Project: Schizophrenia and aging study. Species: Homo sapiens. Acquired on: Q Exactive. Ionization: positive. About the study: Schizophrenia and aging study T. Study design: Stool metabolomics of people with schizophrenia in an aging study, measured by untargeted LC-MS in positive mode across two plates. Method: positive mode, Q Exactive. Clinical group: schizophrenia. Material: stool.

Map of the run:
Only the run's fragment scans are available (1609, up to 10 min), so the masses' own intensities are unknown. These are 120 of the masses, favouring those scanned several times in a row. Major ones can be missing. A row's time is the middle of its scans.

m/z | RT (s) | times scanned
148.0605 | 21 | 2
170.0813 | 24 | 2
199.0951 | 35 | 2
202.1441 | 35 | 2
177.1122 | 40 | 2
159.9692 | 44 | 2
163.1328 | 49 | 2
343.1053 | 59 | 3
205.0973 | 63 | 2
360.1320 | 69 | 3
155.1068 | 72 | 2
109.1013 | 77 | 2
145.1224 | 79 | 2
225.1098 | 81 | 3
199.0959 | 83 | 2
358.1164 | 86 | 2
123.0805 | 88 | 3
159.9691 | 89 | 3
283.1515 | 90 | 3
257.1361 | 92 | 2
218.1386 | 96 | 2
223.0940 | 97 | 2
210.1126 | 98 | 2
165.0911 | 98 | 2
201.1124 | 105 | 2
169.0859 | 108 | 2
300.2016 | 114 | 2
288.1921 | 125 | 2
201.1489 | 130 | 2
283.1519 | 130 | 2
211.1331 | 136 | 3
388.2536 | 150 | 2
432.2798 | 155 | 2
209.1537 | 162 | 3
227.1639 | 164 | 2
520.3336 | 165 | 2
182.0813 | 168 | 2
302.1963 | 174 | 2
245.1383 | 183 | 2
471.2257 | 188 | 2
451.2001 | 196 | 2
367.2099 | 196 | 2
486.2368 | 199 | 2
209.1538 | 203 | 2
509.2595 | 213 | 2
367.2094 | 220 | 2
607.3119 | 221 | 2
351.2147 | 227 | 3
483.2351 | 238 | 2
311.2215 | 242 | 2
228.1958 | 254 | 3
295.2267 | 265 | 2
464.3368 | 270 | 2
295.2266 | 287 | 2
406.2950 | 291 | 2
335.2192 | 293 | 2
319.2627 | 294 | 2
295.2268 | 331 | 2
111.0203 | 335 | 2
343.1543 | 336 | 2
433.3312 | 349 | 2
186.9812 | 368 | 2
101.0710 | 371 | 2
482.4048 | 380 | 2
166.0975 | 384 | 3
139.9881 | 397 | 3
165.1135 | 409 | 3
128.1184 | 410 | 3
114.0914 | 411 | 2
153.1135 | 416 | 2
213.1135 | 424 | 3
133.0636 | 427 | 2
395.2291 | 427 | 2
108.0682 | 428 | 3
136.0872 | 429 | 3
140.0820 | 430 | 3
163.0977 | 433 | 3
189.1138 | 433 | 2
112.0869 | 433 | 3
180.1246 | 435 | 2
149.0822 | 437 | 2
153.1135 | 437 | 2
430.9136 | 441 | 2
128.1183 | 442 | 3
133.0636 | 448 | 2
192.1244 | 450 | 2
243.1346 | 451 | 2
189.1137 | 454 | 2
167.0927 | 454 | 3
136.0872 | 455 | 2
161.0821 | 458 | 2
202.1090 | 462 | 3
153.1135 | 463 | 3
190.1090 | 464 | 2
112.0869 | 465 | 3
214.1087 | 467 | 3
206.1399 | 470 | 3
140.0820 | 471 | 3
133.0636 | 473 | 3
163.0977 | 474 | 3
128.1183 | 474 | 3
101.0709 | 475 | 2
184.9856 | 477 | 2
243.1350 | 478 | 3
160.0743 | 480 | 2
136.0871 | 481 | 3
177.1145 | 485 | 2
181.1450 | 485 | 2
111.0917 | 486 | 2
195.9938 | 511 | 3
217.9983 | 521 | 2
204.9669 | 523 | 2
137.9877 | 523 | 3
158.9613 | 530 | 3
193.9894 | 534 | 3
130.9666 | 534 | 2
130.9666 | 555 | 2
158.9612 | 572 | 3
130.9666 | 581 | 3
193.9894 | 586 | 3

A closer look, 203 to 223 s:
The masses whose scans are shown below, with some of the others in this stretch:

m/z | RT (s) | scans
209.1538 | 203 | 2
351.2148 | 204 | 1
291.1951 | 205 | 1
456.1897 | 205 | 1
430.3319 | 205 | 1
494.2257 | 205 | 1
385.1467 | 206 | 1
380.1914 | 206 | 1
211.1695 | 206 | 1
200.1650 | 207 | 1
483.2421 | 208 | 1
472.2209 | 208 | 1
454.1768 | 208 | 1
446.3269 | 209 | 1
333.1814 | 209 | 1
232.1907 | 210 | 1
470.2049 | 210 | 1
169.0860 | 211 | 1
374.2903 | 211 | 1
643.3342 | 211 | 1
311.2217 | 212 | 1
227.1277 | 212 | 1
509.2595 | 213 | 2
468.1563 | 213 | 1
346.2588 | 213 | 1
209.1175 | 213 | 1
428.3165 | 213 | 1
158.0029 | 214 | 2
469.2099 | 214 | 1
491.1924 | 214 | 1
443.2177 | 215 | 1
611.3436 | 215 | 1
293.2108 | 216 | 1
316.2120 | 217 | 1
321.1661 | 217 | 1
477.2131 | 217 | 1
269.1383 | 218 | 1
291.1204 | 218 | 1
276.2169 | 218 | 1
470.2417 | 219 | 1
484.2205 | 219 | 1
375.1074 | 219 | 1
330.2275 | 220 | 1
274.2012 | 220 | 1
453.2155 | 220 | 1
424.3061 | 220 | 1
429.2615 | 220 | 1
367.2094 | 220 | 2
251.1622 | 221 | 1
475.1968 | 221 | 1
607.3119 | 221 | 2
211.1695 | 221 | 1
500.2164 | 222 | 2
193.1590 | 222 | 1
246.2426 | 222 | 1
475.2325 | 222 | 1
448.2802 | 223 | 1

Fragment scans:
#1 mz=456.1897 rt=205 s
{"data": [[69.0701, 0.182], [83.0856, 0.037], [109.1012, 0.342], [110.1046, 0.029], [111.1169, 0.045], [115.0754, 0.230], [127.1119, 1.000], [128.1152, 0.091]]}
Small ions: 127.1119 C8H15O+, 115.0754 C6H11O2+, 109.1012 C8H13+, 69.0701 C5H9+. Ranked ion formulas (unconfirmed): C18H34NO10S+, score 0.30.

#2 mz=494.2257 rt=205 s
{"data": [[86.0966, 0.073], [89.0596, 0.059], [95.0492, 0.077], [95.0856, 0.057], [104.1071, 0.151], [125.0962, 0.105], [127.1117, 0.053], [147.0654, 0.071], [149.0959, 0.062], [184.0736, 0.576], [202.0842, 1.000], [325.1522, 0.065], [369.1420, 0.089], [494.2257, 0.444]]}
Small ions: 147.0654 C6H11O4+, 125.0962 C8H13O+, 104.1071 C5H14NO+, 95.0492 C6H7O+, 86.0966 C5H12N+. Often a marker: 104.1071 (choline); isomers are possible. Ranked ion formulas (unconfirmed): C25H33N3NaO6+, score 0.13.

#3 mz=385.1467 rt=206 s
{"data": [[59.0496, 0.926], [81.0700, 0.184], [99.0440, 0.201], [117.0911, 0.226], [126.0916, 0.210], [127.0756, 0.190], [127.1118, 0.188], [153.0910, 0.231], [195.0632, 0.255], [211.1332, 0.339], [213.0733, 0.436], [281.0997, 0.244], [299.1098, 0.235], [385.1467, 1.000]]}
Likely CC(O)CC(=O)OC(C)CC(=O)OC(C)CC(=O)OC(C)CC(=O)O (C16H26O9, [M+Na]+). Another ion of the same compound would help confirm this.

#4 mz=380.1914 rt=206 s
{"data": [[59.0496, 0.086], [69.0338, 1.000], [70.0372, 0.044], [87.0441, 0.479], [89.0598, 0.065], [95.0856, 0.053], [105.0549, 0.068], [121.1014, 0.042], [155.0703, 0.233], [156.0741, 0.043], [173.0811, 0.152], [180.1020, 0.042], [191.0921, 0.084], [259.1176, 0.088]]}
Appears at about the same time as scan 3, and the two masses fit one molecule, C16H26O9, as [M+Na]+ there and [M+NH4]+ here. Likely CC(O)CC(=O)OC(C)CC(=O)OC(C)CC(=O)OC(C)CC(=O)O (C16H26O9, [M+NH4]+). Likely class: Carboxylic acids and derivatives.
Structure candidates for C16H26O9 [M+NH4]+, most likely first:
  CC(O)CC(=O)OC(C)CC(=O)OC(C)CC(=O)OC(C)CC(=O)O (0.75)
  something else (0.25)

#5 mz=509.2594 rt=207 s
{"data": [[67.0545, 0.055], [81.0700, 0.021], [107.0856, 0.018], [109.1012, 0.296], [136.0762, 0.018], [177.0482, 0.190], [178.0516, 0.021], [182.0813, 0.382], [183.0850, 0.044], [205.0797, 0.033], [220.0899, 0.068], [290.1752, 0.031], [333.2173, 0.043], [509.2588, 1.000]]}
[M+H]+ of C28H36N4O3S; a weak lead is O=C1C2C3CC(O)C(C3)C2C(=O)N1CC1CCCCC1CN1CCN(c2nsc3ccccc23)CC1 or something close to it. Likely class: Diazinanes.

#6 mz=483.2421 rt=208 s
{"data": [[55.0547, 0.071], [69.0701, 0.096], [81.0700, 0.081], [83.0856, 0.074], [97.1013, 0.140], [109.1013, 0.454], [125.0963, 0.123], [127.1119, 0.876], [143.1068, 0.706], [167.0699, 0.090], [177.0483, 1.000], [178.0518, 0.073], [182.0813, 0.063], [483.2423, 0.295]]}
Small ions: 143.1068 C8H15O2+, 127.1119 C8H15O+, 125.0963 C8H13O+, 109.1013 C8H13+, 97.1013 C7H13+. Ranked ion formulas (unconfirmed): C26H35N4O3S+, score 0.27.

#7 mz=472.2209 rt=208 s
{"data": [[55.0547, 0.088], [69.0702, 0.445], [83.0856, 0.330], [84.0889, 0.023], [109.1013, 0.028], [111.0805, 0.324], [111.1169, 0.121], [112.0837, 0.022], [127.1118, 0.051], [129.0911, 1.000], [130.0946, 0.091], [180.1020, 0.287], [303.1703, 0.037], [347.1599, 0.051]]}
Small ions: 129.0911 C7H13O2+, 111.1169 C8H15+, 111.0805 C7H11O+, 83.0856 C6H11+, 69.0702 C5H9+.

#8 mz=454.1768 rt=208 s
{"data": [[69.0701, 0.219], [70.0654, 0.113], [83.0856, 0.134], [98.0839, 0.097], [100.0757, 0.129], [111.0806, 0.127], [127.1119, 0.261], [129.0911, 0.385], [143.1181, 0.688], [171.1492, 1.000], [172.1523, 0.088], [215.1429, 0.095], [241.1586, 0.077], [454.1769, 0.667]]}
C22H27F3N3O2S+; most likely C22H26F3N3O2S as [M+H]+. No structure assigned. Likely class: Benzothiazines.
Structure candidates for C22H26F3N3O2S [M+H]+, most likely first:
  7-hydroxyfluphenazine, OCCN1CCN(CCCN2c3ccc(O)cc3Sc3ccc(C(F)(F)F)cc32)CC1 (0.21)
  Fluphenazine Sulfoxide, O=S1c2ccccc2N(CCCN2CCN(CCO)CC2)c2cc(C(F)(F)F)ccc21 (0.12)
  OCCN1CCN(CCCN2c3cc(C(F)(F)F)ccc3Sc3cccc(O)c32)CC1 (in silico) (0.04)
  OCCN1CCN(CCCN2c3cc(C(F)(F)F)ccc3Sc3c(O)cccc32)CC1 (in silico) (0.03)
  something else (0.60)

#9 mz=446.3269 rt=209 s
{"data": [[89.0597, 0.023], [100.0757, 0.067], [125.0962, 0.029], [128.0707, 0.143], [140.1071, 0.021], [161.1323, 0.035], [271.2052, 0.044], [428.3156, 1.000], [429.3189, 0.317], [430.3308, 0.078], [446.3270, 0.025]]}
Composition C27H44NO4+; not identified further. Likely class: Steroids and steroid derivatives.

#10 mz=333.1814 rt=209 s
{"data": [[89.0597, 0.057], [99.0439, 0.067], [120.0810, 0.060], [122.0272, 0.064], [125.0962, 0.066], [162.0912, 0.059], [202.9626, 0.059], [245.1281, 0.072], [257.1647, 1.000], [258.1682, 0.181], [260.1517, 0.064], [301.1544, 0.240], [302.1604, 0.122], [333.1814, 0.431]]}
C18H25N2O4+; most likely C18H24N2O4 as [M+H]+. No structure assigned.

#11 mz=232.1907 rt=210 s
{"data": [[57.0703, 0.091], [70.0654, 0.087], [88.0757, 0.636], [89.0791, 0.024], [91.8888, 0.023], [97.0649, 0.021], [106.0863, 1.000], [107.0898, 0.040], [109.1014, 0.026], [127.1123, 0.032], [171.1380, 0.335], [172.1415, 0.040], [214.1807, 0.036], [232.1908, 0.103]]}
Likely N,N-bis(2-hydroxyethyl)octanamide, CCCCCCCC(=O)N(CCO)CCO (C12H25NO3, [M+H]+).
Structure candidates for C12H25NO3 [M+H]+, most likely first:
  N,N-bis(2-hydroxyethyl)octanamide, CCCCCCCC(=O)N(CCO)CCO (0.78)
  something else (0.22)

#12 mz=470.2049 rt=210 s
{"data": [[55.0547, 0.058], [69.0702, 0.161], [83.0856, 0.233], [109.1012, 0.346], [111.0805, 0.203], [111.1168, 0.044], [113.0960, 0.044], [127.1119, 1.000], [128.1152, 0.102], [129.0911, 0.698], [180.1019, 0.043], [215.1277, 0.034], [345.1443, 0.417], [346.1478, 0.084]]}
Small ions: 129.0911 C7H13O2+, 127.1119 C8H15O+, 111.0805 C7H11O+, 109.1012 C8H13+, 83.0856 C6H11+. Ranked ion formulas (unconfirmed): C26H29N3NaO4+, score 0.11.

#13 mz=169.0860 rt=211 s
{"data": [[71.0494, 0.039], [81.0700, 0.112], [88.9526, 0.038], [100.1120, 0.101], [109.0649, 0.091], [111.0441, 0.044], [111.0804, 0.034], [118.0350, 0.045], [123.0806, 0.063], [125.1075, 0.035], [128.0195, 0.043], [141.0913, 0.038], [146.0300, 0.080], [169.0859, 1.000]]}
Precursor loses CO to 141.0913, CH2O2 to 123.0806, C2H4O2 to 109.0649. C9H13O3+; most likely C9H12O3 as [M+H]+. No structure assigned.
Structure candidates for C9H12O3 [M+H]+, most likely first:
  3-methyl-2-(3-oxobutyl)-2H-furan-5-one, CC(=O)CCC1OC(=O)C=C1C (0.08)
  CC(=O)CCC1=C(C)COC1=O (in silico) (0.04)
  something else (0.88)

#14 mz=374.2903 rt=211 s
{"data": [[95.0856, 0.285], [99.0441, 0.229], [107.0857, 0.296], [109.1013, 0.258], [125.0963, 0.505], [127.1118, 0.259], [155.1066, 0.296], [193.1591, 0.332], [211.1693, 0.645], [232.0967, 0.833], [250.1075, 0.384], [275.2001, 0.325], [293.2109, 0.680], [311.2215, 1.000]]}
Ion formula probably C20H40NO5+.
Structure candidates for C20H36O5 [M+NH4]+, most likely first:
  CCC1OC(=O)C(C)C(O)C(C)C(O)C(C)CC(C)C(=O)CCC1C (0.08)
  CCC1OC(=O)C(C)C(O)C(C)C(O)C(C)CCC(=O)C(C)CC1C (0.06)
  CCC1OC(=O)C(C)C(O)C(C)CC(C)CCC(=O)C(C)C(O)C1C (0.04)
  CCC1OC(=O)C(C)C(O)C(C)CC(C)CC(C)C(=O)CC(O)C1C (0.03)
  something else (0.79)

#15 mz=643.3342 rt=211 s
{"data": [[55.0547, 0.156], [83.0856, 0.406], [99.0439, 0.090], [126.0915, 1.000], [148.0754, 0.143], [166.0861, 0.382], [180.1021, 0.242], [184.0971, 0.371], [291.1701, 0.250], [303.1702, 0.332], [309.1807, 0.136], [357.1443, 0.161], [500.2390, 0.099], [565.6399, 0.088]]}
Small ions: 148.0754 C9H10NO+, 126.0915 C7H12NO+, 99.0439 C5H7O2+, 83.0856 C6H11+, 55.0547 C4H7+.

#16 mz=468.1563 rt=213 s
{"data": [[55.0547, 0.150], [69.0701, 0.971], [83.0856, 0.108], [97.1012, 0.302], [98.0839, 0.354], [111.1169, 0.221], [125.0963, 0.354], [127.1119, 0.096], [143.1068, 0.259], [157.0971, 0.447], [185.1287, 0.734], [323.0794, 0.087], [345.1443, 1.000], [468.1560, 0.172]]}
Ion formula probably C22H25F3N3O3S+.
Structure candidates for C22H24F3N3O3S [M+H]+, most likely first:
  O=C(O)CN1CCN(CCCN2c3ccc(O)cc3Sc3ccc(C(F)(F)F)cc32)CC1 (in silico) (0.11)
  O=C(O)CN1CCN(CCCN2c3ccccc3S(=O)c3ccc(C(F)(F)F)cc32)CC1 (in silico) (0.04)
  something else (0.85)

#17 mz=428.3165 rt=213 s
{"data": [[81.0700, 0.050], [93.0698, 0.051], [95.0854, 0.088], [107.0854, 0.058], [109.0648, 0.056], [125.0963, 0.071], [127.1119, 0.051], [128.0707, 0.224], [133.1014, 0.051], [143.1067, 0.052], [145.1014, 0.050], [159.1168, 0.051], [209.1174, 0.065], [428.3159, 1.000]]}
Small ions: 128.0707 C6H10NO2+, 125.0963 C8H13O+, 109.0648 C7H9O+, 107.0854 C8H11+, 95.0854 C7H11+. Ranked ion formulas (unconfirmed): C27H42NO3+, score 0.78. Top candidate: [M+H]+ of C27H41NO3.

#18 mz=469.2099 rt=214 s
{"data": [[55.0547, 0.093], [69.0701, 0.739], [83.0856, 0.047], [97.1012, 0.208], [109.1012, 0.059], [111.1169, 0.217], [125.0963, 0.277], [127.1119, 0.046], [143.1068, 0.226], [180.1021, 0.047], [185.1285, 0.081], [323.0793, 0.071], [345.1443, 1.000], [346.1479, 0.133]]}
Ion formula probably C20H37O10S+. Another ion of the same compound would help confirm this.

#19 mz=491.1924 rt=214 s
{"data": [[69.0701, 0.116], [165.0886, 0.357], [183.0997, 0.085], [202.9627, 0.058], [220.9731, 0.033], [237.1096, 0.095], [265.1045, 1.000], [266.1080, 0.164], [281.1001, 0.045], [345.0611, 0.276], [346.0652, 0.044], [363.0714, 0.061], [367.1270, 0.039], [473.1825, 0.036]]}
Ion formula probably C20H36NaO10S+.

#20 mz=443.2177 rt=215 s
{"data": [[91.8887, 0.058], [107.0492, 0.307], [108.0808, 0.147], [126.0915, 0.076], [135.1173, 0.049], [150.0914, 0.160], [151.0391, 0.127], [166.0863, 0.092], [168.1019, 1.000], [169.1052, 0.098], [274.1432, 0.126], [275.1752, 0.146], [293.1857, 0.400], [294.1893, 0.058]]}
Ion formula probably C24H31N2O6+.

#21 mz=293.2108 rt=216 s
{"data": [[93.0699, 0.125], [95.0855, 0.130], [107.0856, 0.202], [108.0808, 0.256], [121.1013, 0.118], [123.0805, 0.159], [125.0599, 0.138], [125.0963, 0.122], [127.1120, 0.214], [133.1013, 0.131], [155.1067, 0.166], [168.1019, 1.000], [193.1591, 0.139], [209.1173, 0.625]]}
C18H29O3+; most likely C18H28O3 as [M+H]+. No structure assigned.

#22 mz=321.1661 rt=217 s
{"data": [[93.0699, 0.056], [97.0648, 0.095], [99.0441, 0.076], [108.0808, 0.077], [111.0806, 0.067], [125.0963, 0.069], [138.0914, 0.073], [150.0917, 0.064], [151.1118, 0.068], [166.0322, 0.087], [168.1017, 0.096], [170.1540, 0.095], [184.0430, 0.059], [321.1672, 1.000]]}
Ion formula probably C16H26NaO5+. Another ion of the same compound would help confirm this.

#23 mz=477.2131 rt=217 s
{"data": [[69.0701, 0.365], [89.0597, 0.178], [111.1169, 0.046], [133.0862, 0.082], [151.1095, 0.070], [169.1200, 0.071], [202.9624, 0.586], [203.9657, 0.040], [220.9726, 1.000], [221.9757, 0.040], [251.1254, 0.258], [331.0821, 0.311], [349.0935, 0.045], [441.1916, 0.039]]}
C20H38NaO9S+; most likely C20H38O9S as [M+Na]+. No structure assigned.

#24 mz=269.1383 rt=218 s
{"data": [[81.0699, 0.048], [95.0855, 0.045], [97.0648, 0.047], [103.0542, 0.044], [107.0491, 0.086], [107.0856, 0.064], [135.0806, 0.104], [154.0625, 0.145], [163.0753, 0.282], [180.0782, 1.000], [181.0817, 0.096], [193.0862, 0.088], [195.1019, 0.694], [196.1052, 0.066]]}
C14H21O5+; most likely C14H20O5 as [M+H]+. No structure assigned.

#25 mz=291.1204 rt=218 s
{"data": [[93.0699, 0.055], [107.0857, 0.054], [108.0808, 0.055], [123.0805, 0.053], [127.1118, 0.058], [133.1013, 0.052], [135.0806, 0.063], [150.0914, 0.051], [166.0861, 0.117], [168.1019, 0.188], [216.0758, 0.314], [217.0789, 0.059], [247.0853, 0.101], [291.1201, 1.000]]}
Comes out with scan 24, and the two masses fit one molecule, C14H20O5, as [M+H]+ there and [M+Na]+ here. So this ion is probably C14H20NaO5+.

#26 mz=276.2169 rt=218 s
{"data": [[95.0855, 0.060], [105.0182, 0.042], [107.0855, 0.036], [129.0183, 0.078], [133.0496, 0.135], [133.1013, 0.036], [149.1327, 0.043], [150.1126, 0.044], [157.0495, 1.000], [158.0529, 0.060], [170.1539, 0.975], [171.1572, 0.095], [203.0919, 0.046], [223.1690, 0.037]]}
Ion formula probably C14H30NO4+. Another ion of the same compound would help confirm this.

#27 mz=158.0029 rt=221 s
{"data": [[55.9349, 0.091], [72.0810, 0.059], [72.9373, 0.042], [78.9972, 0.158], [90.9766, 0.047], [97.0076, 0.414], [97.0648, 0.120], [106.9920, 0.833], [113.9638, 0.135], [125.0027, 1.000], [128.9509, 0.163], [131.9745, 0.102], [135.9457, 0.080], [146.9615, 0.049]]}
Unknown.

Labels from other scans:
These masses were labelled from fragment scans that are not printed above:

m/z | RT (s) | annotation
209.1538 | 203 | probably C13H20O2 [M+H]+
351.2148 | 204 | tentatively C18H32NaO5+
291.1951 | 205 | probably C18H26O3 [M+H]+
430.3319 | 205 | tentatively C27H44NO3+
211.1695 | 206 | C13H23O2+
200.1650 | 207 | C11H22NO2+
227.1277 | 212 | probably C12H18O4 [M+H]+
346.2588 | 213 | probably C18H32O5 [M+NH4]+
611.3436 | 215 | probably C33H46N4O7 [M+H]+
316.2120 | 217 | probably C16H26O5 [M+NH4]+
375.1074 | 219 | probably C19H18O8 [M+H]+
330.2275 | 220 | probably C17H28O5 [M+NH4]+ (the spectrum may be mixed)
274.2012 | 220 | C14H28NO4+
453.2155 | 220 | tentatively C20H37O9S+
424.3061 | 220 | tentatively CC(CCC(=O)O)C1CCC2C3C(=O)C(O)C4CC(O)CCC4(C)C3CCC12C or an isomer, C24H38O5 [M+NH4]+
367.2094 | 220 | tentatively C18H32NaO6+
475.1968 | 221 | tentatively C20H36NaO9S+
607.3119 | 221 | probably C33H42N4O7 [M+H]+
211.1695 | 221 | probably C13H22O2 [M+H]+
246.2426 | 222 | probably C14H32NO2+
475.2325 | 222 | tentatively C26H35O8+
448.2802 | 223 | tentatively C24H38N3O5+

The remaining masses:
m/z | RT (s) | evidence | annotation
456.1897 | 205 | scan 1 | unassigned
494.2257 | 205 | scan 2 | unassigned
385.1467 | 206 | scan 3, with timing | probably [M+Na]+ of the molecule that gives 380.1914 (C16H26O9)
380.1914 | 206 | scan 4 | likely CC(O)CC(=O)OC(C)CC(=O)OC(C)CC(=O)OC(C)CC(=O)O, C16H26O9 [M+NH4]+
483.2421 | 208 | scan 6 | unassigned
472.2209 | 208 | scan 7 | unassigned
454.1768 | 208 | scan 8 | probably C22H26F3N3O2S [M+H]+
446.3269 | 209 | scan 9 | C27H44NO4+
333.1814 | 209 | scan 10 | probably C18H24N2O4 [M+H]+
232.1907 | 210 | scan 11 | likely N,N-bis(2-hydroxyethyl)octanamide, C12H25NO3 [M+H]+, usually a lab contaminant
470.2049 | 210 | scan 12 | unassigned
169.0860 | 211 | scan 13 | probably C9H12O3 [M+H]+
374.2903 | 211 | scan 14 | tentatively C20H40NO5+
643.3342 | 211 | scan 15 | unassigned
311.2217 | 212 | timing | probably [M+H-H2O]+ of the molecule that gives 346.2588 (C18H32O5)
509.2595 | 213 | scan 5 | tentatively O=C1C2C3CC(O)C(C3)C2C(=O)N1CC1CCCCC1CN1CCN(c2nsc3ccccc23)CC1 or an isomer, C28H36N4O3S [M+H]+
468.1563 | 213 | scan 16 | tentatively C22H25F3N3O3S+
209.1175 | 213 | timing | probably [M+H-H2O]+ of the molecule that gives 227.1277 (C12H18O4)
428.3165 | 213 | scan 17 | unassigned
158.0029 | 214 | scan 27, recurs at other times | unassigned (perhaps background, or a peak's tail)
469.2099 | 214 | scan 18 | tentatively C20H37O10S+
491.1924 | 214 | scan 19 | tentatively C20H36NaO10S+
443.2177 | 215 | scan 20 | tentatively C24H31N2O6+
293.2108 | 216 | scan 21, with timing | probably [M+H-2H2O]+ of the molecule that gives 346.2588 (C18H32O5)
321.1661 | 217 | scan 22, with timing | probably [M+Na]+ of the molecule that gives 316.2120 (C16H26O5)
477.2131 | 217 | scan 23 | probably C20H38O9S [M+Na]+
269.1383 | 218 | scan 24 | probably C14H20O5 [M+H]+
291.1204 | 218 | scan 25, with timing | probably [M+Na]+ of the molecule that gives 269.1383 (C14H20O5)
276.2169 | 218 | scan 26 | tentatively C14H30NO4+
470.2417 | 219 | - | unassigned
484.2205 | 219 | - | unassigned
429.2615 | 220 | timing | probably [M+Na]+ of the molecule that gives 424.3061 (C24H38O5)
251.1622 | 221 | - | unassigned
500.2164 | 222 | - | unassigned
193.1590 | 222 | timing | probably [M+H-H2O]+ of the molecule that gives 211.1695 (C13H22O2)

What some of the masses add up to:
- At 206 s, 2 masses probably come from one molecule, likely CC(O)CC(=O)OC(C)CC(=O)OC(C)CC(=O)OC(C)CC(=O)O (C16H26O9): 380.1914 [M+NH4]+ and 385.1467 [M+Na]+.
- At 212 s, 2 masses probably come from one molecule, C12H18O4: 227.1277 [M+H]+ and 209.1175 [M+H-H2O]+.
- At 213 s, 3 masses probably come from one molecule, C18H32O5: 346.2588 [M+NH4]+, 311.2217 [M+H-H2O]+ and 293.2108 [M+H-2H2O]+.
- At 217 s, 2 masses probably come from one molecule, C16H26O5: 316.2120 [M+NH4]+ and 321.1661 [M+Na]+.
- At 218 s, 2 masses probably come from one molecule, C14H20O5: 269.1383 [M+H]+ and 291.1204 [M+Na]+.
- At 220 s, 2 masses probably come from one molecule, tentatively CC(CCC(=O)O)C1CCC2C3C(=O)C(O)C4CC(O)CCC4(C)C3CCC12C or an isomer (C24H38O5): 424.3061 [M+NH4]+ and 429.2615 [M+Na]+.
- At 221 s, 2 masses probably come from one molecule, C13H22O2: 211.1695 [M+H]+ and 193.1590 [M+H-H2O]+.